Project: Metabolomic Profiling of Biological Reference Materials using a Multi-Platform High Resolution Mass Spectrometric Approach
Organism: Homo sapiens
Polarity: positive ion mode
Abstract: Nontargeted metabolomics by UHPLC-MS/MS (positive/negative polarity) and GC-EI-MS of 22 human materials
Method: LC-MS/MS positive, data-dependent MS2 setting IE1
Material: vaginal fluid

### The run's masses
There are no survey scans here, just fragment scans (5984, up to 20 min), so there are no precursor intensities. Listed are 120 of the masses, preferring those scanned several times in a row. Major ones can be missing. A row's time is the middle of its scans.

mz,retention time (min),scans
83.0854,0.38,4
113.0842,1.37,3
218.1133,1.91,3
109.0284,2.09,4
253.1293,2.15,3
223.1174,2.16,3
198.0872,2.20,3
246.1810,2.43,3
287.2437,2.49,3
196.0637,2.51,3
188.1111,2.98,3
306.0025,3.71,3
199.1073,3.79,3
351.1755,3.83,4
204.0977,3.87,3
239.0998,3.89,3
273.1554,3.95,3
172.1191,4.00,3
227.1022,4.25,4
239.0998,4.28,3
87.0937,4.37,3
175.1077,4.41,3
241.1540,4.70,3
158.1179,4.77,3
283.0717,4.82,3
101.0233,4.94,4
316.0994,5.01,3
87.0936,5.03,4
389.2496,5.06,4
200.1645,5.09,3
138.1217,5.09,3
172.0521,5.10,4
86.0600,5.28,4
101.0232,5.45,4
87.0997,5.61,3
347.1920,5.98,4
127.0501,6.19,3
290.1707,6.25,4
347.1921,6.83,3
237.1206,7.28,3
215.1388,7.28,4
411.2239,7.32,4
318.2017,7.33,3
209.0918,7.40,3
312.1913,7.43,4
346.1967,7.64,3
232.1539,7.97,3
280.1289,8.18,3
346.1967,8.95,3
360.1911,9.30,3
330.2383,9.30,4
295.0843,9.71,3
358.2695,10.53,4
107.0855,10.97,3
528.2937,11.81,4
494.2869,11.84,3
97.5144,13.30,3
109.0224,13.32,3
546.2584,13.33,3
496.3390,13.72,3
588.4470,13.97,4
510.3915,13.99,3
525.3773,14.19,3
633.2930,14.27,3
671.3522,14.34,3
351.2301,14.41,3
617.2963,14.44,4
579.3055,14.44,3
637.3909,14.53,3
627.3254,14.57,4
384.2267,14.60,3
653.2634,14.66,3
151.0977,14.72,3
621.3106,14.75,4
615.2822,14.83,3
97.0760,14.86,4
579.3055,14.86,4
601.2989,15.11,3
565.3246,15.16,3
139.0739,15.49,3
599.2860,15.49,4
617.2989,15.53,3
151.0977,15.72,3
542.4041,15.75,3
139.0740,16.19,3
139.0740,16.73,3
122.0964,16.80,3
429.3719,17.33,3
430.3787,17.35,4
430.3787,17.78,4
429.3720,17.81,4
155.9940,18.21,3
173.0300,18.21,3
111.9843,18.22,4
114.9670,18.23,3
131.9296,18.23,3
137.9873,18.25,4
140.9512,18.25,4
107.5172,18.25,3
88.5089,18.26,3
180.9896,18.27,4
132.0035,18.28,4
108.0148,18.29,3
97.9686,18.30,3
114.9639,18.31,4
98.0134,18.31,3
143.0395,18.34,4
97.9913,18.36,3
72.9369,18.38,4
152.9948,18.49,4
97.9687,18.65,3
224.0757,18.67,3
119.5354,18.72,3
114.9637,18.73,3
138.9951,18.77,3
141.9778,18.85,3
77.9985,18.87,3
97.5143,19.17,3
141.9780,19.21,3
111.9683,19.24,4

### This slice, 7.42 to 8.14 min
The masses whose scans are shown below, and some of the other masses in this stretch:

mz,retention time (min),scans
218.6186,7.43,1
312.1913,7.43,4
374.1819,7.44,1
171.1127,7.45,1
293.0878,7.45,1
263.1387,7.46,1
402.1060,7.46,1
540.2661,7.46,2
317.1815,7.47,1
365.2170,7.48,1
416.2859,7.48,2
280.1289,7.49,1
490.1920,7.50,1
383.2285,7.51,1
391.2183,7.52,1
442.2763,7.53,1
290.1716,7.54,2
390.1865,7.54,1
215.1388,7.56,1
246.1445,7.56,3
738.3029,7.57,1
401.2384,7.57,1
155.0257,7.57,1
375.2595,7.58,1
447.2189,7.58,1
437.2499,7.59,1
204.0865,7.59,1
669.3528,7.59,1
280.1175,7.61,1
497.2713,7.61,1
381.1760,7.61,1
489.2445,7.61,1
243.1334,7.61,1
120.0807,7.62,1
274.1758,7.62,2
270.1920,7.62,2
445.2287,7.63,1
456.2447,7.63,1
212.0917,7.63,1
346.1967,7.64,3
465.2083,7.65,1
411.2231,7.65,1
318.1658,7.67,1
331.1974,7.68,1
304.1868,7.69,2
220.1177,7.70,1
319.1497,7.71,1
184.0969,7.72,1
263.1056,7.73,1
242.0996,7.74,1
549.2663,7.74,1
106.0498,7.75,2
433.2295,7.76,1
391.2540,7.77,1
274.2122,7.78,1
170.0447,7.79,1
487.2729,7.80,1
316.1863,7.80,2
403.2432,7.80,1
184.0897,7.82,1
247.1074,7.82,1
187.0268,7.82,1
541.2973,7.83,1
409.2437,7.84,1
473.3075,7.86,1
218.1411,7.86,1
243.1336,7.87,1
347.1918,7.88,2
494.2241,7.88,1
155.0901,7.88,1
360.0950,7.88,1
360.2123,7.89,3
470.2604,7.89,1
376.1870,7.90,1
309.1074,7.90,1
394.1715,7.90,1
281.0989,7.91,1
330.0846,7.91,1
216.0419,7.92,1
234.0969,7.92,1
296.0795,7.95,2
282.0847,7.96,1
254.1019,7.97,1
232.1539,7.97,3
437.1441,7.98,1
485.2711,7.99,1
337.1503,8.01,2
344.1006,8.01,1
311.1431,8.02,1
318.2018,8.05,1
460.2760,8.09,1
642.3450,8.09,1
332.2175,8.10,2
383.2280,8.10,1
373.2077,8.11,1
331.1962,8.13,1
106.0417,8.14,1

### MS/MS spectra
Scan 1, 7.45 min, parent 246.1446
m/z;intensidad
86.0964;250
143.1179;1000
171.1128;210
C10H20N3O4+; most likely C10H19N3O4 as [M+H]+. No structure assigned.
Annotated peaks: 86.0964 = C5H12N+; 143.1179 = C7H15N2O+; 171.1128 = C8H15N2O2+ (loss of C2H5NO2)
Chance of each structure for C10H19N3O4 [M+H]+: 0.33 Gly-Leu-Gly, CC(C)CC(NC(=O)CN)C(=O)NCC(=O)O; 0.67 not listed

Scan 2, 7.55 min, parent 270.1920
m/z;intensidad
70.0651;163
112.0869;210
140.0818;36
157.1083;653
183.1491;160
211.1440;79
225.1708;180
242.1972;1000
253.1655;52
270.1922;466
The ion is C12H24N5O2+. Class: Carboxylic acids and derivatives.
Annotated peaks: 70.0651 = C4H8N+; 112.0869 = C5H10N3+; 157.1083 = C6H13N4O+; 183.1491 = C10H19N2O+ (loss of C2H5N3O); 211.1440 = C11H19N2O2+ (loss of CH5N3); 225.1708 = C11H21N4O+ (loss of CH3NO); 242.1972 = C11H24N5O+ (loss of CO); 253.1655 = C12H21N4O2+ (loss of NH3); 270.1922 = precursor

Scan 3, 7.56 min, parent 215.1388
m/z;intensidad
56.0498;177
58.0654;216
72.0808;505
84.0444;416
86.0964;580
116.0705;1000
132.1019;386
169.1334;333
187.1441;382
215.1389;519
The ion is C10H19N2O3+. Possibly formed in the source.
Annotated peaks: 56.0498 = C3H6N+; 58.0654 = C3H8N+; 72.0808 = C4H10N+; 84.0444 = C4H6NO+; 86.0964 = C5H12N+; 116.0705 = C5H10NO2+ (loss of C5H9NO); 132.1019 = C6H14NO2+ (loss of C4H5NO); 169.1334 = C9H17N2O+ (loss of CH2O2); 187.1441 = C9H19N2O2+ (loss of CO); 215.1389 = precursor

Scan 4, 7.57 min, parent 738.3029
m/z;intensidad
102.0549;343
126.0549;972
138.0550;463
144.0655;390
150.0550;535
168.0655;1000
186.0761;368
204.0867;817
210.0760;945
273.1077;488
Tentative: (NAG)(DAM)-Aq (C29H47N5O17, [M+H]+), CC(=O)NC1C(OC2C(COC(C)=O)OC(O)C(NC(C)=O)C2OC(C)C(=O)NC(C)C(=O)NC(CCC(=O)O)C(N)=O)OC(CO)C(O)C1O, or a close isomer. Ambiguous: (DAG)(NAM)-Aq (CC(=O)NC1C(OC2C(CO)OC(O)C(NC(C)=O)C2OC(C)C(=O)NC(C)C(=O)NC(CCC(=O)O)C(N)=O)OC(COC(C)=O)C(O)C1O) fits too.
Annotated peaks: 102.0549 = C4H8NO2+; 126.0549 = C6H8NO2+; 138.0550 = C7H8NO2+; 144.0655 = C6H10NO3+; 150.0550 = C8H8NO2+; 168.0655 = C8H10NO3+; 186.0761 = C8H12NO4+; 204.0867 = C8H14NO5+; 210.0760 = C10H12NO4+; 273.1077 = C11H17N2O6+

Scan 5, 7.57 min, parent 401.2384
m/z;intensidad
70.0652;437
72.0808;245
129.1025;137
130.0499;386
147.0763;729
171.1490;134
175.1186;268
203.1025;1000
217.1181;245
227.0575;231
C18H33N4O6+; most likely C18H32N4O6 as [M+H]+. No structure assigned.
Annotated peaks: 70.0652 = C4H8N+; 72.0808 = C4H10N+; 129.1025 = C6H13N2O+; 130.0499 = C5H8NO3+; 147.0763 = C5H11N2O3+; 171.1490 = C9H19N2O+; 175.1186 = C6H15N4O2+; 203.1025 = C8H15N2O4+; 217.1181 = C9H17N2O4+
Chance of each structure for C18H32N4O6 [M+H]+: 0.05 CC(C)C(N)C(=O)NC(C(=O)N1CCCC1C(=O)NC(CO)C(=O)O)C(C)C (in silico); 0.05 CCCC(N)C(=O)NC(C(=O)N1CCCC1C(=O)NC(CO)C(=O)O)C(C)C (in silico); 0.90 not listed

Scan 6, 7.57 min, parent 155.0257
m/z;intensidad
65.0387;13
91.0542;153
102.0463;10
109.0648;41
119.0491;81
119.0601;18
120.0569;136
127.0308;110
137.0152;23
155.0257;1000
The ion is C8H8ClO+.
Annotated peaks: 65.0387 = C5H5+ (loss of C3H3ClO); 91.0542 = C7H7+ (loss of CHClO); 119.0491 = C8H7O+ (loss of HCl); 120.0569 = C8H8O+•; 127.0308 = C7H8Cl+ (loss of CO); 137.0152 = C8H6Cl+ (loss of H2O); 155.0257 = precursor

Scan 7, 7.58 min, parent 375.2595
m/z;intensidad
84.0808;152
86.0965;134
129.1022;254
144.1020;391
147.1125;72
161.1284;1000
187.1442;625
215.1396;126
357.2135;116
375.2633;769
Ranked ion formulas (unconfirmed): C17H35N4O5+, score 0.81. Top candidate: [M+H]+ of C17H34N4O5. Assuming C17H35N4O5+: fragment formulas: 215.1396 C10H19N2O3+, 187.1442 C9H19N2O2+, 161.1284 C7H17N2O2+, 147.1125 C6H15N2O2+, 144.1020 C7H14NO2+, 129.1022 C6H13N2O+, 86.0965 C5H12N+, 84.0808 C5H10N+. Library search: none.

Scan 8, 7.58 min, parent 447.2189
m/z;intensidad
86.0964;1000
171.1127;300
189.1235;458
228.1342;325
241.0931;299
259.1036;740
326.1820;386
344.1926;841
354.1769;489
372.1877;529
C17H31N6O8+; most likely C17H30N6O8 as [M+H]+. No structure assigned.
Annotated peaks: 86.0964 = C5H12N+; 171.1127 = C8H15N2O2+; 189.1235 = C8H17N2O3+; 228.1342 = C10H18N3O3+; 241.0931 = C9H13N4O4+; 259.1036 = C9H15N4O5+; 344.1926 = C14H26N5O5+; 354.1769 = C15H24N5O5+ (loss of C2H7NO3); 372.1877 = C15H26N5O6+ (loss of C2H5NO2)

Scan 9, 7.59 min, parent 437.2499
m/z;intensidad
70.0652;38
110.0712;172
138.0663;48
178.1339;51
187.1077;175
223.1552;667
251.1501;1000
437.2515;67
C20H33N6O5+; most likely C20H32N6O5 as [M+H]+. No structure assigned. Class: Polypeptides.
Annotated peaks: 110.0712 = C5H8N3+; 138.0663 = C6H8N3O+; 178.1339 = C10H16N3+; 187.1077 = C8H15N2O3+; 223.1552 = C11H19N4O+; 251.1501 = C12H19N4O2+; 437.2515 = precursor
Chance of each structure for C20H32N6O5 [M+H]+: 0.09 CCC(C)C(NC(=O)C(N)Cc1cnc[nH]1)C(=O)N1CCCC1C(=O)NC(C)C(=O)O (in silico); 0.04 CC(C)CC(NC(=O)C(N)Cc1cnc[nH]1)C(=O)N1CCCC1C(=O)NC(C)C(=O)O (in silico); 0.87 not listed

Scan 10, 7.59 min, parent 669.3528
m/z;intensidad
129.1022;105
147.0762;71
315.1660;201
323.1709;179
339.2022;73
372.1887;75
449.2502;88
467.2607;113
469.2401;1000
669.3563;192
Fragments with one fitting formula: 147.0762 C5H11N2O3+, 129.1022 C6H13N2O+. No formula scored well. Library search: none.

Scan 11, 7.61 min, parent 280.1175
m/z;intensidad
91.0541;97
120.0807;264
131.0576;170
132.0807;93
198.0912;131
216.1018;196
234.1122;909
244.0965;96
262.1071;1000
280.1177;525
The ion is C14H18NO5+. Class: Carboxylic acids and derivatives.
Annotated peaks: 91.0541 = C7H7+; 120.0807 = C8H10N+; 132.0807 = C9H10N+; 198.0912 = C13H12NO+; 216.1018 = C13H14NO2+ (loss of CH2O2 + H2O); 234.1122 = C13H16NO3+ (loss of CH2O2); 244.0965 = C14H14NO3+ (loss of 2 H2O); 262.1071 = C14H16NO4+ (loss of H2O); 280.1177 = precursor
Chance of each structure for C14H19NO6 [M+H-H2O]+: 0.27 O=C(O)C(Cc1ccccc1)NCC(=O)C(O)C(O)CO; 0.11 O=C(O)C(Cc1ccccc1)NCC1(O)OCC(O)C1O; 0.62 not listed

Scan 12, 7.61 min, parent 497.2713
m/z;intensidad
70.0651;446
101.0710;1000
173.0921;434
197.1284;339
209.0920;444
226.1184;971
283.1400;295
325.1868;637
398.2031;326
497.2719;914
Ion formula probably C22H37N6O7+.
Annotated peaks: 70.0651 = C4H8N+; 101.0710 = C4H9N2O+; 173.0921 = C7H13N2O3+; 197.1284 = C10H17N2O2+; 209.0920 = C10H13N2O3+; 226.1184 = C10H16N3O3+; 283.1400 = C12H19N4O4+; 325.1868 = C15H25N4O4+; 398.2031 = C17H28N5O6+ (loss of C5H9NO); 497.2719 = precursor

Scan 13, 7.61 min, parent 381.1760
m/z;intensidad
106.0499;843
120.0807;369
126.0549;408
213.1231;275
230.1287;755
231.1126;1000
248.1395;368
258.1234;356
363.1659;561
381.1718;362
C17H25N4O6+; most likely C17H24N4O6 as [M+H]+. No structure assigned.
Annotated peaks: 106.0499 = C3H8NO3+; 120.0807 = C8H10N+; 126.0549 = C6H8NO2+; 213.1231 = C10H17N2O3+; 230.1287 = C13H16N3O+; 231.1126 = C13H15N2O2+; 248.1395 = C13H18N3O2+; 258.1234 = C14H16N3O2+; 363.1659 = C17H23N4O5+ (loss of H2O)
Chance of each structure for C17H24N4O6 [M+H]+: 0.49 Gln-Phe-Ser, NC(=O)CCC(N)C(=O)NC(Cc1ccccc1)C(=O)NC(CO)C(=O)O; 0.51 not listed

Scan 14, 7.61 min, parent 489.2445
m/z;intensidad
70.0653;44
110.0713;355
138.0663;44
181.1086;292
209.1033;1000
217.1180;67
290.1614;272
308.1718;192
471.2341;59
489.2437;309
C23H33N6O6+; most likely C23H32N6O6 as [M+H]+. No structure assigned.
Annotated peaks: 70.0653 = C4H8N+; 110.0713 = C5H8N3+; 138.0663 = C6H8N3O+; 181.1086 = C8H13N4O+; 209.1033 = C9H13N4O2+; 217.1180 = C9H17N2O4+; 290.1614 = C14H20N5O2+; 308.1718 = C14H22N5O3+; 471.2341 = C23H31N6O5+ (loss of H2O); 489.2437 = precursor
Chance of each structure for C23H32N6O6 [M+H]+: 0.14 CC(NC(=O)C(N)Cc1cnc[nH]1)C(=O)NC(C(=O)NC(Cc1ccc(O)cc1)C(=O)O)C(C)C (in silico); 0.03 CC(N)C(=O)NC(Cc1cnc[nH]1)C(=O)NC(C(=O)NC(Cc1ccc(O)cc1)C(=O)O)C(C)C (in silico); 0.83 not listed

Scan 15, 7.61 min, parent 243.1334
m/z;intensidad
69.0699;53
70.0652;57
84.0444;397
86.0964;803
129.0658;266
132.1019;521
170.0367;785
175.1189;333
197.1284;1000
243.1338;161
C11H19N2O4+; most likely C11H18N2O4 as [M+H]+. No structure assigned.
Annotated peaks: 69.0699 = C5H9+; 70.0652 = C4H8N+; 84.0444 = C4H6NO+; 86.0964 = C5H12N+; 129.0658 = C5H9N2O2+; 132.1019 = C6H14NO2+; 197.1284 = C10H17N2O2+ (loss of CH2O2)
Chance of each structure for C11H18N2O4 [M+H]+: 0.04 3-(5-butan-2-yl-3,6-dioxopiperazin-2-yl)propanoic acid, CCC(C)C1NC(=O)C(CCC(=O)O)NC1=O; 0.04 PyroglutamylIsoleucine, CCC(C)C(NC(=O)C1CCC(=O)N1)C(=O)O; 0.04 Pyroglutamylleucine, CC(C)CC(NC(=O)C1CCC(=O)N1)C(=O)O; 0.88 not listed

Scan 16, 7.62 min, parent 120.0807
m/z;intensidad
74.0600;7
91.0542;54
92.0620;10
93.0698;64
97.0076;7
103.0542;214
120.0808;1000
The ion is C8H10N+.
Annotated peaks: 91.0542 = C7H7+ (loss of CH3N); 93.0698 = C7H9+ (loss of HCN); 103.0542 = C8H7+ (loss of NH3); 120.0808 = precursor

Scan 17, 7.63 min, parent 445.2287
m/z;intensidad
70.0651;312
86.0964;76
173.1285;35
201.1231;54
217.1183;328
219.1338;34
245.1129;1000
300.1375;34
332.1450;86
C19H33N4O8+; most likely C19H32N4O8 as [M+H]+. No structure assigned. Class: Polypeptides.
Annotated peaks: 70.0651 = C4H8N+; 86.0964 = C5H12N+; 201.1231 = C9H17N2O3+; 217.1183 = C9H17N2O4+; 245.1129 = C10H17N2O5+; 332.1450 = C13H22N3O7+

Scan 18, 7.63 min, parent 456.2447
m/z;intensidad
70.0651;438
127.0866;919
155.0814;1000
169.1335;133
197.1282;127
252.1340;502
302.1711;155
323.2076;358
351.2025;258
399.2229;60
C20H34N5O7+; most likely C20H33N5O7 as [M+H]+. No structure assigned.
Annotated peaks: 70.0651 = C4H8N+; 127.0866 = C6H11N2O+; 155.0814 = C7H11N2O2+; 169.1335 = C9H17N2O+; 197.1282 = C10H17N2O2+; 252.1340 = C12H18N3O3+; 302.1711 = C13H24N3O5+; 323.2076 = C16H27N4O3+; 351.2025 = C17H27N4O4+; 399.2229 = C18H31N4O6+ (loss of C2H3NO)
Chance of each structure for C20H33N5O7 [M+H]+: 0.22 CC(C)C(NC(=O)C1CCCN1C(=O)C1CCCN1C(=O)CN)C(=O)NC(CO)C(=O)O (in silico); 0.78 not listed

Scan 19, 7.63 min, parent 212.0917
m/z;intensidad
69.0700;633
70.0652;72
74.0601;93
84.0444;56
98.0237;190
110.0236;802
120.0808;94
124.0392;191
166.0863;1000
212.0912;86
The ion is C10H14NO4+.
Annotated peaks: 69.0700 = C5H9+; 70.0652 = C4H8N+; 74.0601 = C3H8NO+; 84.0444 = C4H6NO+; 98.0237 = C4H4NO2+; 110.0236 = C5H4NO2+; 120.0808 = C8H10N+ (loss of C2H4O4); 124.0392 = C6H6NO2+ (loss of C4H8O2); 166.0863 = C9H12NO2+ (loss of CH2O2); 212.0912 = precursor

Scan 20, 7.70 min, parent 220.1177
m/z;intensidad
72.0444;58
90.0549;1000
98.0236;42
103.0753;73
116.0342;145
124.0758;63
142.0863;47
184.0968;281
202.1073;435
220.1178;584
Putatively pantothenic acid (C9H17NO5, [M+H]+): CC(C)(CO)C(O)C(=O)NCCC(=O)O.
Annotated peaks: 72.0444 = C3H6NO+; 90.0549 = C3H8NO2+; 98.0236 = C4H4NO2+; 103.0753 = C5H11O2+ from *C(O)C(C)(C)CO; 116.0342 = C4H6NO3+ from *C(=O)NCCC(=O)O; 124.0758 = C7H10NO+; 142.0863 = C7H12NO2+ (loss of C2H6O3); 184.0968 = C9H14NO3+ (loss of 2 H2O); 202.1073 = C9H16NO4+ (loss of H2O); 220.1178 = precursor

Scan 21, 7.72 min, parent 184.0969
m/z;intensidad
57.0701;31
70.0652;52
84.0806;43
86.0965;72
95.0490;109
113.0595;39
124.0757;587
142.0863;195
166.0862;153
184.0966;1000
Elutes with scan 20, and together they fit one molecule, C9H17NO5, as [M+H]+ there and [M+H-2H2O]+ here. So this ion is probably C9H14NO3+.
Annotated peaks: 57.0701 = C4H9+; 70.0652 = C4H8N+; 84.0806 = C5H10N+; 86.0965 = C5H12N+ (loss of C4H2O3); 95.0490 = C6H7O+ (loss of C3H7NO2); 113.0595 = C6H9O2+ (loss of C3H5NO); 124.0757 = C7H10NO+ (loss of C2H4O2); 142.0863 = C7H12NO2+ (loss of C2H2O); 166.0862 = C9H12NO2+ (loss of H2O); 184.0966 = precursor

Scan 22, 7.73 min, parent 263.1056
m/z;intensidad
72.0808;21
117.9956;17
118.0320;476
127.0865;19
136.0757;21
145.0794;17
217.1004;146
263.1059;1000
C10H19N2O4S+; most likely C10H18N2O4S as [M+H]+. No structure assigned.
Annotated peaks: 72.0808 = C4H10N+; 118.0320 = C4H8NOS+; 136.0757 = C8H10NO+; 217.1004 = C9H17N2O2S+ (loss of CH2O2); 263.1059 = precursor
Chance of each structure for C10H18N2O4S [M+H]+: 0.11 CC(C)C(NC(=O)C1C[S+]([O-])CCN1)C(=O)O (in silico); 0.04 CC(C)C(NC(=O)C(N)C=C[S+](C)[O-])C(=O)O (in silico); 0.85 not listed

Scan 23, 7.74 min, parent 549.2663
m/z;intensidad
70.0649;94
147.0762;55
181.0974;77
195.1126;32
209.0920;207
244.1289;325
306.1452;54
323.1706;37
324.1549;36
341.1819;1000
Fragments with one fitting formula: 147.0762 C5H11N2O3+, 70.0649 C4H8N+. Ranked ion formulas (unconfirmed): C25H37N6O8+, score 0.19. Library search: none.

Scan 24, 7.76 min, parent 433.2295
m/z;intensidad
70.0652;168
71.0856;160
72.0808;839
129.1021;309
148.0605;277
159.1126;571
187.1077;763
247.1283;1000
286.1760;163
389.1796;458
C18H33N4O8+; most likely C18H32N4O8 as [M+H]+. No structure assigned.
Annotated peaks: 70.0652 = C4H8N+; 71.0856 = C5H11+; 72.0808 = C4H10N+; 129.1021 = C6H13N2O+; 148.0605 = C5H10NO4+; 159.1126 = C7H15N2O2+; 187.1077 = C8H15N2O3+; 247.1283 = C10H19N2O5+; 286.1760 = C13H24N3O4+; 389.1796 = C16H27N3O8+•

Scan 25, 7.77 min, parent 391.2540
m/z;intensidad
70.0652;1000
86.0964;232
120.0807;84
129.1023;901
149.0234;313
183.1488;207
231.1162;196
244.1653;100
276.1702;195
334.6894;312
Fragments with one fitting formula: 129.1023 C6H13N2O+, 120.0807 C8H10N+, 86.0964 C5H12N+, 70.0652 C4H8N+. Commonly read as 86.0964 (leucine or isoleucine immonium), 70.0652 (proline immonium), though other structures fit. No formula scored well. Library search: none.

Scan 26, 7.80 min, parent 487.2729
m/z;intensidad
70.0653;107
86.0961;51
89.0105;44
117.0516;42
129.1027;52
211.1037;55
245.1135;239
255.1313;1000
Fragments with one fitting formula: 129.1027 C6H13N2O+, 86.0961 C5H12N+, 70.0653 C4H8N+. Ranked ion formulas (unconfirmed): C20H40N4NaO8+, score 0.11. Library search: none.

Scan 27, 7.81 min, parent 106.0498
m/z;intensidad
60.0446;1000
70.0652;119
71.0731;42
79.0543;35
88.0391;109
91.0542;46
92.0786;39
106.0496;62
[M+H]+ of C3H7NO3; a weak lead is SERINE, NC(CO)C(=O)O or something close to it.
Annotated peaks: 60.0446 = C2H6NO+ (loss of CH2O2); 88.0391 = C3H6NO2+ (loss of H2O); 106.0496 = precursor
Chance of each structure for C3H7NO3 [M+H]+: 0.41 SERINE, NC(CO)C(=O)O; 0.59 not listed

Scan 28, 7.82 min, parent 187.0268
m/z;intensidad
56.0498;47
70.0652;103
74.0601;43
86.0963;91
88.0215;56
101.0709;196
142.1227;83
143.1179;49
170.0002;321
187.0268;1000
Ion formula probably C7H8ClN2O2+.

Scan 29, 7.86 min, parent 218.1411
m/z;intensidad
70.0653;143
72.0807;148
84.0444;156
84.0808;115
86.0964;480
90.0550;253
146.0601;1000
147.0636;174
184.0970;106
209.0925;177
Fragments with one fitting formula: 86.0964 C5H12N+, 84.0808 C5H10N+, 72.0807 C4H10N+, 70.0653 C4H8N+. Commonly read as 86.0964 (leucine or isoleucine immonium), though other structures fit. No formula scored well. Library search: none.

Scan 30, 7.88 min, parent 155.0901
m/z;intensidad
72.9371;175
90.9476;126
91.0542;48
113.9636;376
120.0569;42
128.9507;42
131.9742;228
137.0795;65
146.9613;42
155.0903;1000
Reads as inorganic or metal-containing ion.

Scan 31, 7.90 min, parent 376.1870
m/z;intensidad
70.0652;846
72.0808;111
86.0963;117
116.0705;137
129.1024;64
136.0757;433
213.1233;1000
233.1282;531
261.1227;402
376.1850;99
[M+H]+ of C19H25N3O5; probably Tyr-Pro-Pro, NC(Cc1ccc(O)cc1)C(=O)N1CCCC1C(=O)N1CCCC1C(=O)O or a near isomer. Class: Polypeptides.
Annotated peaks: 70.0652 = C4H8N+; 72.0808 = C4H10N+; 86.0963 = C5H12N+; 116.0705 = C5H10NO2+; 129.1024 = C6H13N2O+; 136.0757 = C8H10NO+; 213.1233 = C10H17N2O3+; 233.1282 = C13H17N2O2+; 261.1227 = C14H17N2O3+; 376.1850 = precursor

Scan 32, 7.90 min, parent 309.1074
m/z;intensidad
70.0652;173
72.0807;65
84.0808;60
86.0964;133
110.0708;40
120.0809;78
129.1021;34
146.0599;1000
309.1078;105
Ranked ion formulas (unconfirmed): C14H17N2O6+, score 0.83. Top candidate: [M+H]+ of C14H16N2O6. Assuming C14H17N2O6+: assigned ions: 146.0599 C9H8NO+, 120.0809 C8H10N+, 86.0964 C5H12N+, 84.0808 C5H10N+, 72.0807 C4H10N+, 70.0652 C4H8N+. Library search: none.

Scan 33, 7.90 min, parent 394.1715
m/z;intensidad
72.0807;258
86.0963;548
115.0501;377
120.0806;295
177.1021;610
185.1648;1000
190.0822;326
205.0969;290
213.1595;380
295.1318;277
The ion is C17H24N5O6+. Class: Polypeptides.
Annotated peaks: 72.0807 = C4H10N+; 86.0963 = C5H12N+; 115.0501 = C4H7N2O2+; 120.0806 = C8H10N+; 177.1021 = C10H13N2O+; 190.0822 = C6H12N3O4+; 205.0969 = C11H13N2O2+; 213.1595 = C11H21N2O2+

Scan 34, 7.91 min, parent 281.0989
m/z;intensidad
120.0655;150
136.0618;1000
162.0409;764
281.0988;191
Tentatively 3-hydroxy-2-(7H-purin-6-ylcarbamoylamino)butanoic acid, CC(O)C(NC(=O)Nc1ncnc2nc[nH]c12)C(=O)O (C10H12N6O4, [M+H]+).
Annotated peaks: 120.0655 = C4H10NO3+; 136.0618 = C5H6N5+; 162.0409 = C6H4N5O+; 281.0988 = precursor
Chance of each structure for C10H12N6O4 [M+H]+: 0.66 3-hydroxy-2-(7H-purin-6-ylcarbamoylamino)butanoic acid, CC(O)C(NC(=O)Nc1ncnc2nc[nH]c12)C(=O)O; 0.34 not listed

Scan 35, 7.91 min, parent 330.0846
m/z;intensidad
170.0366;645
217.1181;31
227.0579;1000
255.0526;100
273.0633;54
Precursor loses C2H5NO2 to 255.0526. Ranked ion formulas (unconfirmed): C13H17ClN3O5+, score 0.39. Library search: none.

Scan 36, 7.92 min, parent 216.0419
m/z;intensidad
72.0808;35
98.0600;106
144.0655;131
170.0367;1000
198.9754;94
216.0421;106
[M+H]+ of C9H10ClNO3, probably 3-Chlorotyrosine, NC(Cc1ccc(O)c(Cl)c1)C(=O)O.
Annotated peaks: 98.0600 = C5H8NO+; 144.0655 = C6H10NO3+ (loss of C3HCl); 170.0367 = C8H9ClNO+ (loss of CH2O2); 216.0421 = precursor
Chance of each structure for C9H10ClNO3 [M+H]+: 0.83 3-Chlorotyrosine, NC(Cc1ccc(O)c(Cl)c1)C(=O)O; 0.17 not listed

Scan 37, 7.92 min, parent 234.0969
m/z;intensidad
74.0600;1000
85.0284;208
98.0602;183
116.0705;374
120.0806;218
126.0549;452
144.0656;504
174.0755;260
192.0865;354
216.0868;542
C9H16NO6+; most likely C9H15NO6 as [M+H]+. No structure assigned.
Annotated peaks: 74.0600 = C3H8NO+; 85.0284 = C4H5O2+; 98.0602 = C5H8NO+; 116.0705 = C5H10NO2+; 120.0806 = C8H10N+; 126.0549 = C6H8NO2+; 144.0656 = C6H10NO3+ (loss of C3H6O3); 174.0755 = C7H12NO4+ (loss of C2H4O2); 192.0865 = C7H14NO5+ (loss of C2H2O); 216.0868 = C9H14NO5+ (loss of H2O)
Chance of each structure for C9H15NO6 [M+H]+: 0.21 CC(=O)NC(C(=O)OC(C)C(=O)O)C(C)O (in silico); 0.79 not listed

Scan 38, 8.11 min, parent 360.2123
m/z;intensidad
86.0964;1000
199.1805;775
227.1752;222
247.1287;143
C16H30N3O6+; most likely C16H29N3O6 as [M+H]+. No structure assigned.
Annotated peaks: 86.0964 = C5H12N+; 199.1805 = C11H23N2O+; 227.1752 = C12H23N2O2+; 247.1287 = C10H19N2O5+
Chance of each structure for C16H29N3O6 [M+H]+: 0.11 Ile-Ile-Asp, CCC(C)C(N)C(=O)NC(C(=O)NC(CC(=O)O)C(=O)O)C(C)CC; 0.09 Ile-Leu-Asp, CCC(C)C(N)C(=O)NC(CC(C)C)C(=O)NC(CC(=O)O)C(=O)O; 0.08 Leu-Ile-Asp, CCC(C)C(NC(=O)C(N)CC(C)C)C(=O)NC(CC(=O)O)C(=O)O; 0.06 Leu-Leu-Asp, CC(C)CC(N)C(=O)NC(CC(C)C)C(=O)NC(CC(=O)O)C(=O)O; 0.66 not listed

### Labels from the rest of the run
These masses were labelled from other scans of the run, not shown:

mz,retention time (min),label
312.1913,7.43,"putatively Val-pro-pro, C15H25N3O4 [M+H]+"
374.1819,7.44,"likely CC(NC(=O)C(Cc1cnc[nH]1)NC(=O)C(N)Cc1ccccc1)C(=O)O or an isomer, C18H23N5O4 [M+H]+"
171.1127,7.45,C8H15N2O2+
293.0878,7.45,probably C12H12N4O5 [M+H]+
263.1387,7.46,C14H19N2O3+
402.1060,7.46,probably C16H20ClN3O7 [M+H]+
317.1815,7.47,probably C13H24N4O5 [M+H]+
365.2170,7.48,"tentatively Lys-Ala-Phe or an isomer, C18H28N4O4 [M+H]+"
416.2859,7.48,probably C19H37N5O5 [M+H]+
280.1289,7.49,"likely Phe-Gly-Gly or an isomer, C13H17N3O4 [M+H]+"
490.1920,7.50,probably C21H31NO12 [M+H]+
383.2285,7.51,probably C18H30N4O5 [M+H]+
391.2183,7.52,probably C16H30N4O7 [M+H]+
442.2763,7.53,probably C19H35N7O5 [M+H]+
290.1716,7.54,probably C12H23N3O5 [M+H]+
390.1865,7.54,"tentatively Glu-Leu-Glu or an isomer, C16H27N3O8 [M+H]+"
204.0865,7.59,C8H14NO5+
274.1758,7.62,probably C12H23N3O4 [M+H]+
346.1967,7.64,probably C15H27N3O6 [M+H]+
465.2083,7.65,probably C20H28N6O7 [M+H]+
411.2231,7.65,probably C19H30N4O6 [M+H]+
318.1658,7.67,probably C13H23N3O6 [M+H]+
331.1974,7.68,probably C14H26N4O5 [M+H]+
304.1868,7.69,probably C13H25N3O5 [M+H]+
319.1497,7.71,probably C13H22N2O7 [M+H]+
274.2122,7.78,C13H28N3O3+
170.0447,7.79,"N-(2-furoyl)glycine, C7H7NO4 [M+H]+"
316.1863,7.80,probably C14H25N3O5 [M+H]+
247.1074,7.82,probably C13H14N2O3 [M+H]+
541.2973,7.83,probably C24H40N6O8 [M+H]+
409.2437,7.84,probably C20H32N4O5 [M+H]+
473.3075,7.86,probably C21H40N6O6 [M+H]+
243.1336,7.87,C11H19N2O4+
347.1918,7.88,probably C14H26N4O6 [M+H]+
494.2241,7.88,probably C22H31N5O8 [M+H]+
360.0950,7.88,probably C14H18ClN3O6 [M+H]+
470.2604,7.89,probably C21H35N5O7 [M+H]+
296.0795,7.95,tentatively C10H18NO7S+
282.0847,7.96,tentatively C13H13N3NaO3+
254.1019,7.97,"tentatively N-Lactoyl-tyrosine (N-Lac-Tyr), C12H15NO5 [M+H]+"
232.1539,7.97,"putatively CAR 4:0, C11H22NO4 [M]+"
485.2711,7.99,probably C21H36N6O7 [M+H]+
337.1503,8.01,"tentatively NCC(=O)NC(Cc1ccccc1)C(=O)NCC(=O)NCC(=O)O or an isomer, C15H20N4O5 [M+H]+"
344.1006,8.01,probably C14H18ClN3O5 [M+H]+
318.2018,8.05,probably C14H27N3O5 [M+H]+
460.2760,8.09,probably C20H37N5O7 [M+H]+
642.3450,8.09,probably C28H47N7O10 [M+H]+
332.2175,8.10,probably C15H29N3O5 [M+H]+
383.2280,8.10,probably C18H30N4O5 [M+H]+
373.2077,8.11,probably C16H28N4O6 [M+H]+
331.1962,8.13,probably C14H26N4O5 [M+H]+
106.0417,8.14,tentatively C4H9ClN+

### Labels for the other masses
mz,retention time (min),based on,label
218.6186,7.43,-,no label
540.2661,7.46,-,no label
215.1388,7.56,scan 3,C10H19N2O3+
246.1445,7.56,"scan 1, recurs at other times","probably C10H19N3O4 [M+H]+ (perhaps background, or a peak's tail)"
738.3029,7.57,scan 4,"tentatively (NAG)(DAM)-Aq or an isomer, C29H47N5O17 [M+H]+"
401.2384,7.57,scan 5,probably C18H32N4O6 [M+H]+
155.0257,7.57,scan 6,C8H8ClO+
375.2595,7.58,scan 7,no label
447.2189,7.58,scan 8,probably C17H30N6O8 [M+H]+
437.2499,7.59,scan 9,probably C20H32N6O5 [M+H]+
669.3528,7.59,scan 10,no label
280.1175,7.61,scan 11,C14H18NO5+
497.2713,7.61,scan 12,tentatively C22H37N6O7+
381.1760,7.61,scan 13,probably C17H24N4O6 [M+H]+
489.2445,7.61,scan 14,probably C23H32N6O6 [M+H]+
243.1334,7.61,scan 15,probably C11H18N2O4 [M+H]+
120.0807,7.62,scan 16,C8H10N+
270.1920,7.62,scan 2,C12H24N5O2+
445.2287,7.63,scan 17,probably C19H32N4O8 [M+H]+
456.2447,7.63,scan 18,probably C20H33N5O7 [M+H]+
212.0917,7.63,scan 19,C10H14NO4+
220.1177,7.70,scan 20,"putatively pantothenic acid, C9H17NO5 [M+H]+"
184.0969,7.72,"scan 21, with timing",probably [M+H-2H2O]+ of the molecule that gives 220.1177 (putatively pantothenic acid)
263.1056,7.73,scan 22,probably C10H18N2O4S [M+H]+
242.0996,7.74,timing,probably [M+Na]+ of the molecule that gives 220.1177 (putatively pantothenic acid)
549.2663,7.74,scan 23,no label
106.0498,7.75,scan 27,"tentatively SERINE or an isomer, C3H7NO3 [M+H]+"
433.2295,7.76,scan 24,probably C18H32N4O8 [M+H]+
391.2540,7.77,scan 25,no label
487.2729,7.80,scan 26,no label
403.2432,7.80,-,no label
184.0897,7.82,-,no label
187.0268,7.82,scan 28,tentatively C7H8ClN2O2+
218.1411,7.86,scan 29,no label
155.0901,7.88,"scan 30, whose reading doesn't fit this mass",no label
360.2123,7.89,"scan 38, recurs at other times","probably C16H29N3O6 [M+H]+ (perhaps background, or a peak's tail)"
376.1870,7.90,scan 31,"likely Tyr-Pro-Pro or an isomer, C19H25N3O5 [M+H]+"
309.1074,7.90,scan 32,no label
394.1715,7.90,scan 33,C17H24N5O6+
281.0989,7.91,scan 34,"tentatively 3-hydroxy-2-(7H-purin-6-ylcarbamoylamino)butanoic acid, C10H12N6O4 [M+H]+"
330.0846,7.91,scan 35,no label
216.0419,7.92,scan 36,"likely 3-Chlorotyrosine, C9H10ClNO3 [M+H]+"
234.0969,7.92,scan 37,probably C9H15NO6 [M+H]+
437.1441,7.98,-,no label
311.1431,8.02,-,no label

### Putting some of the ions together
- At 7.70 min, 3 masses probably come from one molecule, putatively pantothenic acid (C9H17NO5): 220.1177 [M+H]+, 242.0996 [M+Na]+ and 184.0969 [M+H-2H2O]+.